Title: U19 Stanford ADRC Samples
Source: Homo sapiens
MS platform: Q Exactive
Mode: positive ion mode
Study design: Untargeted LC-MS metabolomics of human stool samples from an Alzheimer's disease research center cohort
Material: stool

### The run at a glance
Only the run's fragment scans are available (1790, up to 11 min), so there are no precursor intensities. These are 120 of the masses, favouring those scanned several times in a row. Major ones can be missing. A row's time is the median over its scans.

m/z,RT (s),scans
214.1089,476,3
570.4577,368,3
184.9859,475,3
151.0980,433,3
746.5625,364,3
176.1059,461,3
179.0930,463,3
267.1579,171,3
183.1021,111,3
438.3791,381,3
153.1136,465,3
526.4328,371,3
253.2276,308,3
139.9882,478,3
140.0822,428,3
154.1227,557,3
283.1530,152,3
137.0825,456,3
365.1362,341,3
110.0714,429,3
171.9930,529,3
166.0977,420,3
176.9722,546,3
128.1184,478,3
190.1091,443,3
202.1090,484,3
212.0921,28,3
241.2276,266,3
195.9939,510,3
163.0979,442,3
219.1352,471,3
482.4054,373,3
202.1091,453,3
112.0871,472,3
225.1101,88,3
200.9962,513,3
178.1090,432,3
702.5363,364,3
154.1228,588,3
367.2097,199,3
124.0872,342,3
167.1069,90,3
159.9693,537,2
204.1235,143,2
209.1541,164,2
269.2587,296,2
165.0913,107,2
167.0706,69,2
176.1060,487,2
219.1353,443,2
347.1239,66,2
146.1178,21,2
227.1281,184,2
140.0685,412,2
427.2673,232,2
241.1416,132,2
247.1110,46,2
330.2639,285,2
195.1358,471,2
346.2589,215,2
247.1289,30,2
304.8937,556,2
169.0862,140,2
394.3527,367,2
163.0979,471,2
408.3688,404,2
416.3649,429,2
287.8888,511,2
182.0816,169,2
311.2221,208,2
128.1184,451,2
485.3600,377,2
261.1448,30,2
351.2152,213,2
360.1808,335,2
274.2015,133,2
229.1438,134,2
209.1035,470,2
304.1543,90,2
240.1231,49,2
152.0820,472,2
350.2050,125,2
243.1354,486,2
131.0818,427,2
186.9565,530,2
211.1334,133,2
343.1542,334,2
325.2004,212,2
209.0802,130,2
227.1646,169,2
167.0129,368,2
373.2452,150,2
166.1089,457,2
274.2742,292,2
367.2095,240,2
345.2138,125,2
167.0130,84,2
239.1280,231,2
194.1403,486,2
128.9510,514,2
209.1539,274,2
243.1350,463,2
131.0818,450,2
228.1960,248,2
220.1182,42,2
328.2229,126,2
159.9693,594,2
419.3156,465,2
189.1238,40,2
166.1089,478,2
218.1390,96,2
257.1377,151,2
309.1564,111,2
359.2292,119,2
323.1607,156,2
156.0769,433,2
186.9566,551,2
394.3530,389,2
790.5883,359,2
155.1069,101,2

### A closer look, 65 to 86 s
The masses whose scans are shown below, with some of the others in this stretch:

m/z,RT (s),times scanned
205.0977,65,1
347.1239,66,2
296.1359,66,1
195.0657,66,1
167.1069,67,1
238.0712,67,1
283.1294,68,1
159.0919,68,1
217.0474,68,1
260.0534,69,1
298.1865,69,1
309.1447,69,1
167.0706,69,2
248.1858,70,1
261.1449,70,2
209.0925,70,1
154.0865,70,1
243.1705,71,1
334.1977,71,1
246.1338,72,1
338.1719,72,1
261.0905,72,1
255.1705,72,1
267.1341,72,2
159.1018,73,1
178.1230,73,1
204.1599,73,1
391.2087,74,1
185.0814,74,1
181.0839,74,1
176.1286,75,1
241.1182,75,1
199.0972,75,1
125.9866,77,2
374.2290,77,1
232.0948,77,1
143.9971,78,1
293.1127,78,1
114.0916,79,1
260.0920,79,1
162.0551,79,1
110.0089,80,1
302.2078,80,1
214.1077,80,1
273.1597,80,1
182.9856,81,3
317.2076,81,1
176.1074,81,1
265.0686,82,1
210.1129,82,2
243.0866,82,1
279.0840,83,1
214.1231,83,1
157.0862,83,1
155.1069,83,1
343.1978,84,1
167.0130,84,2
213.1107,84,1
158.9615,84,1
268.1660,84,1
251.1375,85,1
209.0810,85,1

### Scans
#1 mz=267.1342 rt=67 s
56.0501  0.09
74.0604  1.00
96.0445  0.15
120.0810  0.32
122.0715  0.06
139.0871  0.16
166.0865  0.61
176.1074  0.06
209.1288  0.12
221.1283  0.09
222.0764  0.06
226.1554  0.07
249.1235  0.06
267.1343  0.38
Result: Tentative: H-Thr-Phe-OH (C13H18N2O4, [M+H]+), CC(O)C(N)C(=O)NC(Cc1ccccc1)C(=O)O, or a close isomer. (Carboxylic acids and derivatives)

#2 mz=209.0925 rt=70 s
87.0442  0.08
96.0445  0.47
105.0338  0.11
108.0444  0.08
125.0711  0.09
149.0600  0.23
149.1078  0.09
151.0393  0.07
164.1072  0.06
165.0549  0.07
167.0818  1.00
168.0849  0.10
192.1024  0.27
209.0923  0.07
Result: Neutral losses: C2H2O to 167.0818. C10H13N2O3+; most likely C10H12N2O3 as [M+H]+. No structure assigned. (p = 0.70)

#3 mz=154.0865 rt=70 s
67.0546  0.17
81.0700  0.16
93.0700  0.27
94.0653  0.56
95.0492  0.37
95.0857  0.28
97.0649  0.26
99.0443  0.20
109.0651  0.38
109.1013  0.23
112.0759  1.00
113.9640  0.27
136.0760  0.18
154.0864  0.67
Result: Composition C8H12NO2+; not identified further. (p = 0.99)

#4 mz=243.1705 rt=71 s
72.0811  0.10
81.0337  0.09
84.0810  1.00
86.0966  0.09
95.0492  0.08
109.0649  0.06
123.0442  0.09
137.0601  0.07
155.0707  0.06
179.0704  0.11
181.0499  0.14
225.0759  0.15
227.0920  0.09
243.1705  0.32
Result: Tentative composition C12H23N2O3+. (p = 0.86) Class: Carboxylic acids and derivatives.

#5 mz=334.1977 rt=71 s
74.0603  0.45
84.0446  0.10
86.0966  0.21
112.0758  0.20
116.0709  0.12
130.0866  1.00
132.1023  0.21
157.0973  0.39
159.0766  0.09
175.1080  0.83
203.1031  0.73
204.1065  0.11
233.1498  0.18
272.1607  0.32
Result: Tentatively Thr-Thr-Leu, CC(C)CC(NC(=O)C(NC(=O)C(N)C(C)O)C(C)O)C(=O)O or a related isomer (C14H27N3O6, [M+H]+). (p = 0.51). Class: Polypeptides.
Chance of each structure for C14H27N3O6 [M+H]+: Thr-Thr-Leu, CC(C)CC(NC(=O)C(NC(=O)C(N)C(C)O)C(C)O)C(=O)O, p=15% | Thr-Thr-Ile, CCC(C)C(NC(=O)C(NC(=O)C(N)C(C)O)C(C)O)C(=O)O, p=11% | none of these, p=74%

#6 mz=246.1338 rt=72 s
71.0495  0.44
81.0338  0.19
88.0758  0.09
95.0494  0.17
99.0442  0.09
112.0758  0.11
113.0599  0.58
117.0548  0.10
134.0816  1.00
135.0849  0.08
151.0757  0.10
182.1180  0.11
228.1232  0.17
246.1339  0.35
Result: C11H20NO5+; most likely C11H19NO5 as [M+H]+. No structure assigned. (p = 0.93).
Chance of each structure for C11H19NO5 [M+H]+: CC(=CC(=O)NCCCC(O)C(=O)O)CCO (in silico), p=16% | none of these, p=84%

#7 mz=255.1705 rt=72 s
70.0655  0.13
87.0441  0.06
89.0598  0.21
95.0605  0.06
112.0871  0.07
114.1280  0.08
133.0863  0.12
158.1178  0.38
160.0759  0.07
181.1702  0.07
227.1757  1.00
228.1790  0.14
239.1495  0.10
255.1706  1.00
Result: Neutral losses: CO to 227.1757. Tentative composition C13H23N2O3+. (p = 0.87)

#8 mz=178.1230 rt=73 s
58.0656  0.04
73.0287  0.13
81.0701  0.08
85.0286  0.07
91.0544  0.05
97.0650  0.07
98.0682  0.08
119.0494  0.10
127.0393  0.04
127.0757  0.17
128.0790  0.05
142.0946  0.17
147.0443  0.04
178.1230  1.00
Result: Neutral losses: C3H9N to 119.0494. Tentative composition C11H16NO+.

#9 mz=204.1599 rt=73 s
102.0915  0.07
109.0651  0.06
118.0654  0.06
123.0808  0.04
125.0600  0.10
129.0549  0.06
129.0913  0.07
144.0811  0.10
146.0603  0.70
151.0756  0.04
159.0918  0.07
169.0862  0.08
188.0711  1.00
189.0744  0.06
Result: Tentative composition C10H22NO3+. This spectrum alone may not be enough to confirm it. Some main peaks are unassigned, so the spectrum may be mixed.

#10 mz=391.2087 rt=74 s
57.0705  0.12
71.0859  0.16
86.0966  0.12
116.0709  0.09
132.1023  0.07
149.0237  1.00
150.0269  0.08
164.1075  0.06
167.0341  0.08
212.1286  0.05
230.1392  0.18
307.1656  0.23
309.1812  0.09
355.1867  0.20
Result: Neutral losses: 2 H2O to 355.1867. Low-mass fragments fit 132.1023 C6H14NO2+, 116.0709 C5H10NO2+, 86.0966 C5H12N+, 71.0859 C5H11+, 57.0705 C4H9+.

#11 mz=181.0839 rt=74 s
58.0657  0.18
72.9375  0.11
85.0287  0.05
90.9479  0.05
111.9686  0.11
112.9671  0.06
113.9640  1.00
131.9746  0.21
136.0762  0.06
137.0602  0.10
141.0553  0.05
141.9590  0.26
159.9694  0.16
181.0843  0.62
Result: Composition C8H14NaO3+; not identified further. This ion alone may not settle the call. Some main peaks are unassigned, so the spectrum may be mixed.

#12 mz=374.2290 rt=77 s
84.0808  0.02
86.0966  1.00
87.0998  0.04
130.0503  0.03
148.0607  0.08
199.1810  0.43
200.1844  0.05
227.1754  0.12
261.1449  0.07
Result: Tentatively Ile-Ile-Glu, CCC(C)C(N)C(=O)NC(C(=O)NC(CCC(=O)O)C(=O)O)C(C)CC or a related isomer (C17H31N3O6, [M+H]+). (p = 0.51).
Chance of each structure for C17H31N3O6 [M+H]+: Ile-Ile-Glu, CCC(C)C(N)C(=O)NC(C(=O)NC(CCC(=O)O)C(=O)O)C(C)CC, p=17% | Leu-Leu-Glu, CC(C)CC(N)C(=O)NC(CC(C)C)C(=O)NC(CCC(=O)O)C(=O)O, p=10% | Ile-Leu-Glu, CCC(C)C(N)C(=O)NC(CC(C)C)C(=O)NC(CCC(=O)O)C(=O)O, p=7% | Leu-Ile-Glu, CCC(C)C(NC(=O)C(N)CC(C)C)C(=O)NC(CCC(=O)O)C(=O)O, p=5% | none of these, p=61%

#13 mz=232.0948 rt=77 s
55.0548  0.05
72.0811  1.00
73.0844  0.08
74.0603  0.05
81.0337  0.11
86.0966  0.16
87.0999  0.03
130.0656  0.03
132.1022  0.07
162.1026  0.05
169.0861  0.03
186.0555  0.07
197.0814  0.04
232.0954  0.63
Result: Tentative composition C11H15NNaO3+. A better scan would help confirm this. (p = 0.84).
Chance of each structure for C11H15NO3 [M+Na]+: p-Lactophenetide, CCOc1ccc(NC(=O)C(C)O)cc1, p=18% | none of these, p=82%

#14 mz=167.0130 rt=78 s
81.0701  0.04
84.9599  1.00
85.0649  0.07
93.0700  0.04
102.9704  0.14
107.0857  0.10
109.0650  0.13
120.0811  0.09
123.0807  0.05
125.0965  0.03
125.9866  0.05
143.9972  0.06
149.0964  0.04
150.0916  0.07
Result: Probably not a sample metabolite as such: calcium adduct ion, CaC5H7N2O2+. (p = 0.54)

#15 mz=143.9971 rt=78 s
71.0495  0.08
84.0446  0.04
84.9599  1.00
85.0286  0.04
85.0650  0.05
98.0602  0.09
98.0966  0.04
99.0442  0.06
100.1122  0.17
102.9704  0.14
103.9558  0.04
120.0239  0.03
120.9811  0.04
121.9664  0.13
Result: Unknown.

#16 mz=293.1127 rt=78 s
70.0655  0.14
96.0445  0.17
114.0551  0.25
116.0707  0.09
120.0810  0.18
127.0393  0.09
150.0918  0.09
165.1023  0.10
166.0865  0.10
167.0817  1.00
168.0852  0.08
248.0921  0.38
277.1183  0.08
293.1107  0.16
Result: Neutral losses: CH3NO to 248.0921. C14H17N2O5+; most likely C14H16N2O5 as [M+H]+. No structure assigned. (p = 0.85)

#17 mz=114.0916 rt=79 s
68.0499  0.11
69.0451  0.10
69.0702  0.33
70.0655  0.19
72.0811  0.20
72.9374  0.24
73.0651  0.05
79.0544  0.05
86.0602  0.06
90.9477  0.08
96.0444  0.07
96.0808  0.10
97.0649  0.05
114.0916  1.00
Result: Neutral losses: H2O to 96.0808, C2H2O to 72.0811, CH3NO to 69.0702, C2H6O to 68.0499. C6H12NO+; most likely C6H11NO as [M+H]+. No structure assigned. (p = 0.79).
Chance of each structure for C6H11NO [M+H]+: Caprolactam, OC1=NCCCCC1, p=26% | 3-iminohexan-2-one, CCCC(=N)C(C)=O, p=5% | none of these, p=69%

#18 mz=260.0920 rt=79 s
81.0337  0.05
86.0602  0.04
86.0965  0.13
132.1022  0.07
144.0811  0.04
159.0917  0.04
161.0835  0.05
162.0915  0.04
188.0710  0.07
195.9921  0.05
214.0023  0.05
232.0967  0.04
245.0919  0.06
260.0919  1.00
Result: Neutral losses: CO to 232.0967. Tentative composition C14H14NO4+. (p = 0.60)

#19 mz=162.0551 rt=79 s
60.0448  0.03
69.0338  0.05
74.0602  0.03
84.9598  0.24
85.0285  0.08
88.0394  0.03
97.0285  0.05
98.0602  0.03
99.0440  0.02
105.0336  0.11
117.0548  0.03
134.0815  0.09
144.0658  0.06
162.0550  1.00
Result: Tentative composition C9H8NO2+.

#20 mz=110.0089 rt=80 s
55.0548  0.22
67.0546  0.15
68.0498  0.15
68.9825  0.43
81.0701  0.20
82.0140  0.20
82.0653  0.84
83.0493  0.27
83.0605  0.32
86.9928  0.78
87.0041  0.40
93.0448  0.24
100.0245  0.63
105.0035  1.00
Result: Probably not a sample metabolite as such: magnesium adduct ion, MgC3H4NO2+. (p = 0.79)

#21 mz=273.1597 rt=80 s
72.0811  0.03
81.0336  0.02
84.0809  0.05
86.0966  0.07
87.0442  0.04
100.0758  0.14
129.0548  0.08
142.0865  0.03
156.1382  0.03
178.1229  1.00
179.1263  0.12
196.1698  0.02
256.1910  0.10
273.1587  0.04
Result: Tentative composition C16H21N2O2+. (p = 0.54)

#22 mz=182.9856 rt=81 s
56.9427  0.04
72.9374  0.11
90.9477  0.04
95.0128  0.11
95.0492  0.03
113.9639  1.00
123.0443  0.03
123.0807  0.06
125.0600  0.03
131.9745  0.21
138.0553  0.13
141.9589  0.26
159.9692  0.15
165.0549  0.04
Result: Reads as inorganic or metal-containing ion. (p = 0.80)

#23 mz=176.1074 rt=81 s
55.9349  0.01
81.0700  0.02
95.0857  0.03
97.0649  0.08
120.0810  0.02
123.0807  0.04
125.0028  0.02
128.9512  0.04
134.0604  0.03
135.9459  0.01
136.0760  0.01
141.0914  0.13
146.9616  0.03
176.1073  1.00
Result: Neutral losses: C3H6 to 134.0604. Low-mass fragments fit 123.0807 C8H11O+, 120.0810 C8H10N+, 97.0649 C6H9O+, 95.0857 C7H11+, 81.0700 C6H9+. Often a marker: 120.0810 (phenylalanine immonium); isomers are possible.

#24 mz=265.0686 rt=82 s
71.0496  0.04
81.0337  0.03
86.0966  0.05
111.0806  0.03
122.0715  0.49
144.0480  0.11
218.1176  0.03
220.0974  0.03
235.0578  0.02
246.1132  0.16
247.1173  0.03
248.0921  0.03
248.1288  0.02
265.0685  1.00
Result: Low-mass fragments fit 122.0715 C6H8N3+, 111.0806 C7H11O+, 86.0966 C5H12N+, 81.0337 C5H5O+, 71.0496 C4H7O+.

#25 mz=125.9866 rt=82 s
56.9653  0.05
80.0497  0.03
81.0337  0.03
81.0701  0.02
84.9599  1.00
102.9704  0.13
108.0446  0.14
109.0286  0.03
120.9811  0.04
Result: Probably not a sample metabolite as such: calcium adduct ion, CaC3H4NO2+. (p = 0.65)

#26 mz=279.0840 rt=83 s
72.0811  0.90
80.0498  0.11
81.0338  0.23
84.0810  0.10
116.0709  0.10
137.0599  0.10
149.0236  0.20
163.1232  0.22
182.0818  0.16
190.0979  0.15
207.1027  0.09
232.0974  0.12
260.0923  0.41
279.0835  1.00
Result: Low-mass fragments fit 116.0709 C5H10NO2+, 84.0810 C5H10N+, 81.0338 C5H5O+, 80.0498 C5H6N+, 72.0811 C4H10N+.

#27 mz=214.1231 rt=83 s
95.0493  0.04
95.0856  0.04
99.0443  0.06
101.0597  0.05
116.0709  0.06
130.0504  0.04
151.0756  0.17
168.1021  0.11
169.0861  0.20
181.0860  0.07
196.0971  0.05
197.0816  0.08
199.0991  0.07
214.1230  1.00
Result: Low-mass fragments fit 95.0856 C7H11+, 95.0493 C6H7O+.

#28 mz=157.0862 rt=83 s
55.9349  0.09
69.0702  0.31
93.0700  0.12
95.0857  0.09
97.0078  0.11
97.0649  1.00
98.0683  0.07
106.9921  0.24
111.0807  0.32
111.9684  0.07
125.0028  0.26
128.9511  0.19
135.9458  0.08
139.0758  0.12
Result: Neutral losses: H2O to 139.0758, CH2O2 to 111.0807, C2H4O2 to 97.0649, CH2O2 + H2O to 93.0700. C8H13O3+; most likely C8H12O3 as [M+H]+. No structure assigned. (p = 0.75)

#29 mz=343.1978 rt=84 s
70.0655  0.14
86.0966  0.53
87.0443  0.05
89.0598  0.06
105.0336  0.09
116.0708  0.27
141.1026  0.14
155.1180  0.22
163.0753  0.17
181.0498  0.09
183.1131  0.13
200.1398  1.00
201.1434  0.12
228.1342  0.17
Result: C15H27N4O5+; most likely C15H26N4O5 as [M+H]+. No structure assigned. (p = 0.97). Class: Carboxylic acids and derivatives.
Chance of each structure for C15H26N4O5 [M+H]+: Asn-Ile-Pro, CCC(C)C(NC(=O)C(N)CC(N)=O)C(=O)N1CCCC1C(=O)O, p=27% | Asn-Leu-Pro, CC(C)CC(NC(=O)C(N)CC(N)=O)C(=O)N1CCCC1C(=O)O, p=9% | none of these, p=64%

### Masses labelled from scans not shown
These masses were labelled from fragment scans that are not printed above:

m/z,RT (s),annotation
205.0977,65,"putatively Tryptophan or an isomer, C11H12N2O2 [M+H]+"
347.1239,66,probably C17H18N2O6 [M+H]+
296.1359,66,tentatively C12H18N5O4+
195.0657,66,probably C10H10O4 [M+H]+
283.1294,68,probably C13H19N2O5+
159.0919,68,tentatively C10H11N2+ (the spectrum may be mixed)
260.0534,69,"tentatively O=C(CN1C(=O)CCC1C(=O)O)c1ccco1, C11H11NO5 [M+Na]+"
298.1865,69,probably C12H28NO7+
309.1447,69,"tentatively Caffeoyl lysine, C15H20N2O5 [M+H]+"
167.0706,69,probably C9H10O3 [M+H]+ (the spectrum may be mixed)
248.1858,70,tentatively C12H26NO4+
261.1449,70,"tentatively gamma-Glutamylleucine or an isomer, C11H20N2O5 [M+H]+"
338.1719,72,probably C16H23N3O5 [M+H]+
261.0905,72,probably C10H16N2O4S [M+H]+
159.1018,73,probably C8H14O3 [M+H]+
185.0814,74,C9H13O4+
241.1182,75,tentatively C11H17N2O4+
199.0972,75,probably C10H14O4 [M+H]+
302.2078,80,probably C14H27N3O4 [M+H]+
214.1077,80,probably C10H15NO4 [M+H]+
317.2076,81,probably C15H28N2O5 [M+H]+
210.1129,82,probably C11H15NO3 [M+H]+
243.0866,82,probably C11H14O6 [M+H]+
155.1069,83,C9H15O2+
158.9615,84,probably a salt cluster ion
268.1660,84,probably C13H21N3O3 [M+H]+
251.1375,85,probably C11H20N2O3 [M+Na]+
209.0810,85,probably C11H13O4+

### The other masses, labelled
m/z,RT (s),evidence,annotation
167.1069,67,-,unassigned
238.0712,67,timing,probably [M+H]+ of the molecule that gives 260.0534 (tentatively O=C(CN1C(=O)CCC1C(=O)O)c1ccco1)
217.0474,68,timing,probably [M+Na]+ of the molecule that gives 195.0657 (C10H10O4)
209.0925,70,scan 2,probably C10H12N2O3 [M+H]+
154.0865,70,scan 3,C8H12NO2+
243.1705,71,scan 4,tentatively C12H23N2O3+
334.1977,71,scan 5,"tentatively Thr-Thr-Leu or an isomer, C14H27N3O6 [M+H]+"
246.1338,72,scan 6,probably C11H19NO5 [M+H]+
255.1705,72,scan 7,tentatively C13H23N2O3+
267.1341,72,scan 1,"tentatively H-Thr-Phe-OH or an isomer, C13H18N2O4 [M+H]+"
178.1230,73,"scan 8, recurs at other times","tentatively C11H16NO+ (perhaps background, or a peak's tail)"
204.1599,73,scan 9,tentatively C10H22NO3+ (the spectrum may be mixed)
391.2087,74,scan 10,unassigned
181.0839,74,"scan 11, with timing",probably [M+Na]+ of the molecule that gives 159.1018 (C8H14O3)
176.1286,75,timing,probably [M+NH4]+ of the molecule that gives 159.1018 (C8H14O3)
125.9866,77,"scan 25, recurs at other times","probably a calcium adduct ion (perhaps background, or a peak's tail)"
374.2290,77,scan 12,"tentatively Ile-Ile-Glu or an isomer, C17H31N3O6 [M+H]+"
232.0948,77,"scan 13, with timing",probably [M+Na]+ of the molecule that gives 210.1129 (C11H15NO3)
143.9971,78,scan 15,unassigned
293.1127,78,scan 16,probably C14H16N2O5 [M+H]+
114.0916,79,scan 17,probably C6H11NO [M+H]+
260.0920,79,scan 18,tentatively C14H14NO4+
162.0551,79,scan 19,tentatively C9H8NO2+
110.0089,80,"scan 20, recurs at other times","probably a magnesium adduct ion (perhaps background, or a peak's tail)"
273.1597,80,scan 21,tentatively C16H21N2O2+
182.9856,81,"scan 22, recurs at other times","probably an inorganic or metal-containing ion (perhaps background, or a peak's tail)"
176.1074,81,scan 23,unassigned
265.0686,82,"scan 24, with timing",probably [M+Na]+ of the molecule that gives 243.0866 (C11H14O6)
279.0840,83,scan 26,unassigned
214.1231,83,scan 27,unassigned
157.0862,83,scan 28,probably C8H12O3 [M+H]+
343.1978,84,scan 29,probably C15H26N4O5 [M+H]+
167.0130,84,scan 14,probably a calcium adduct ion
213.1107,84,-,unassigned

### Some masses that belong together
- At 66 s, 2 masses probably come from one molecule, C10H10O4: 195.0657 [M+H]+ and 217.0474 [M+Na]+.
- At 69 s, 2 masses probably come from one molecule, tentatively O=C(CN1C(=O)CCC1C(=O)O)c1ccco1 (C11H11NO5): 260.0534 [M+Na]+ and 238.0712 [M+H]+.
- At 73 s, 3 masses probably come from one molecule, C8H14O3: 159.1018 [M+H]+, 181.0839 [M+Na]+ and 176.1286 [M+NH4]+.
- At 82 s, 2 masses probably come from one molecule, C11H15NO3: 210.1129 [M+H]+ and 232.0948 [M+Na]+.
- At 82 s, 2 masses probably come from one molecule, C11H14O6: 243.0866 [M+H]+ and 265.0686 [M+Na]+.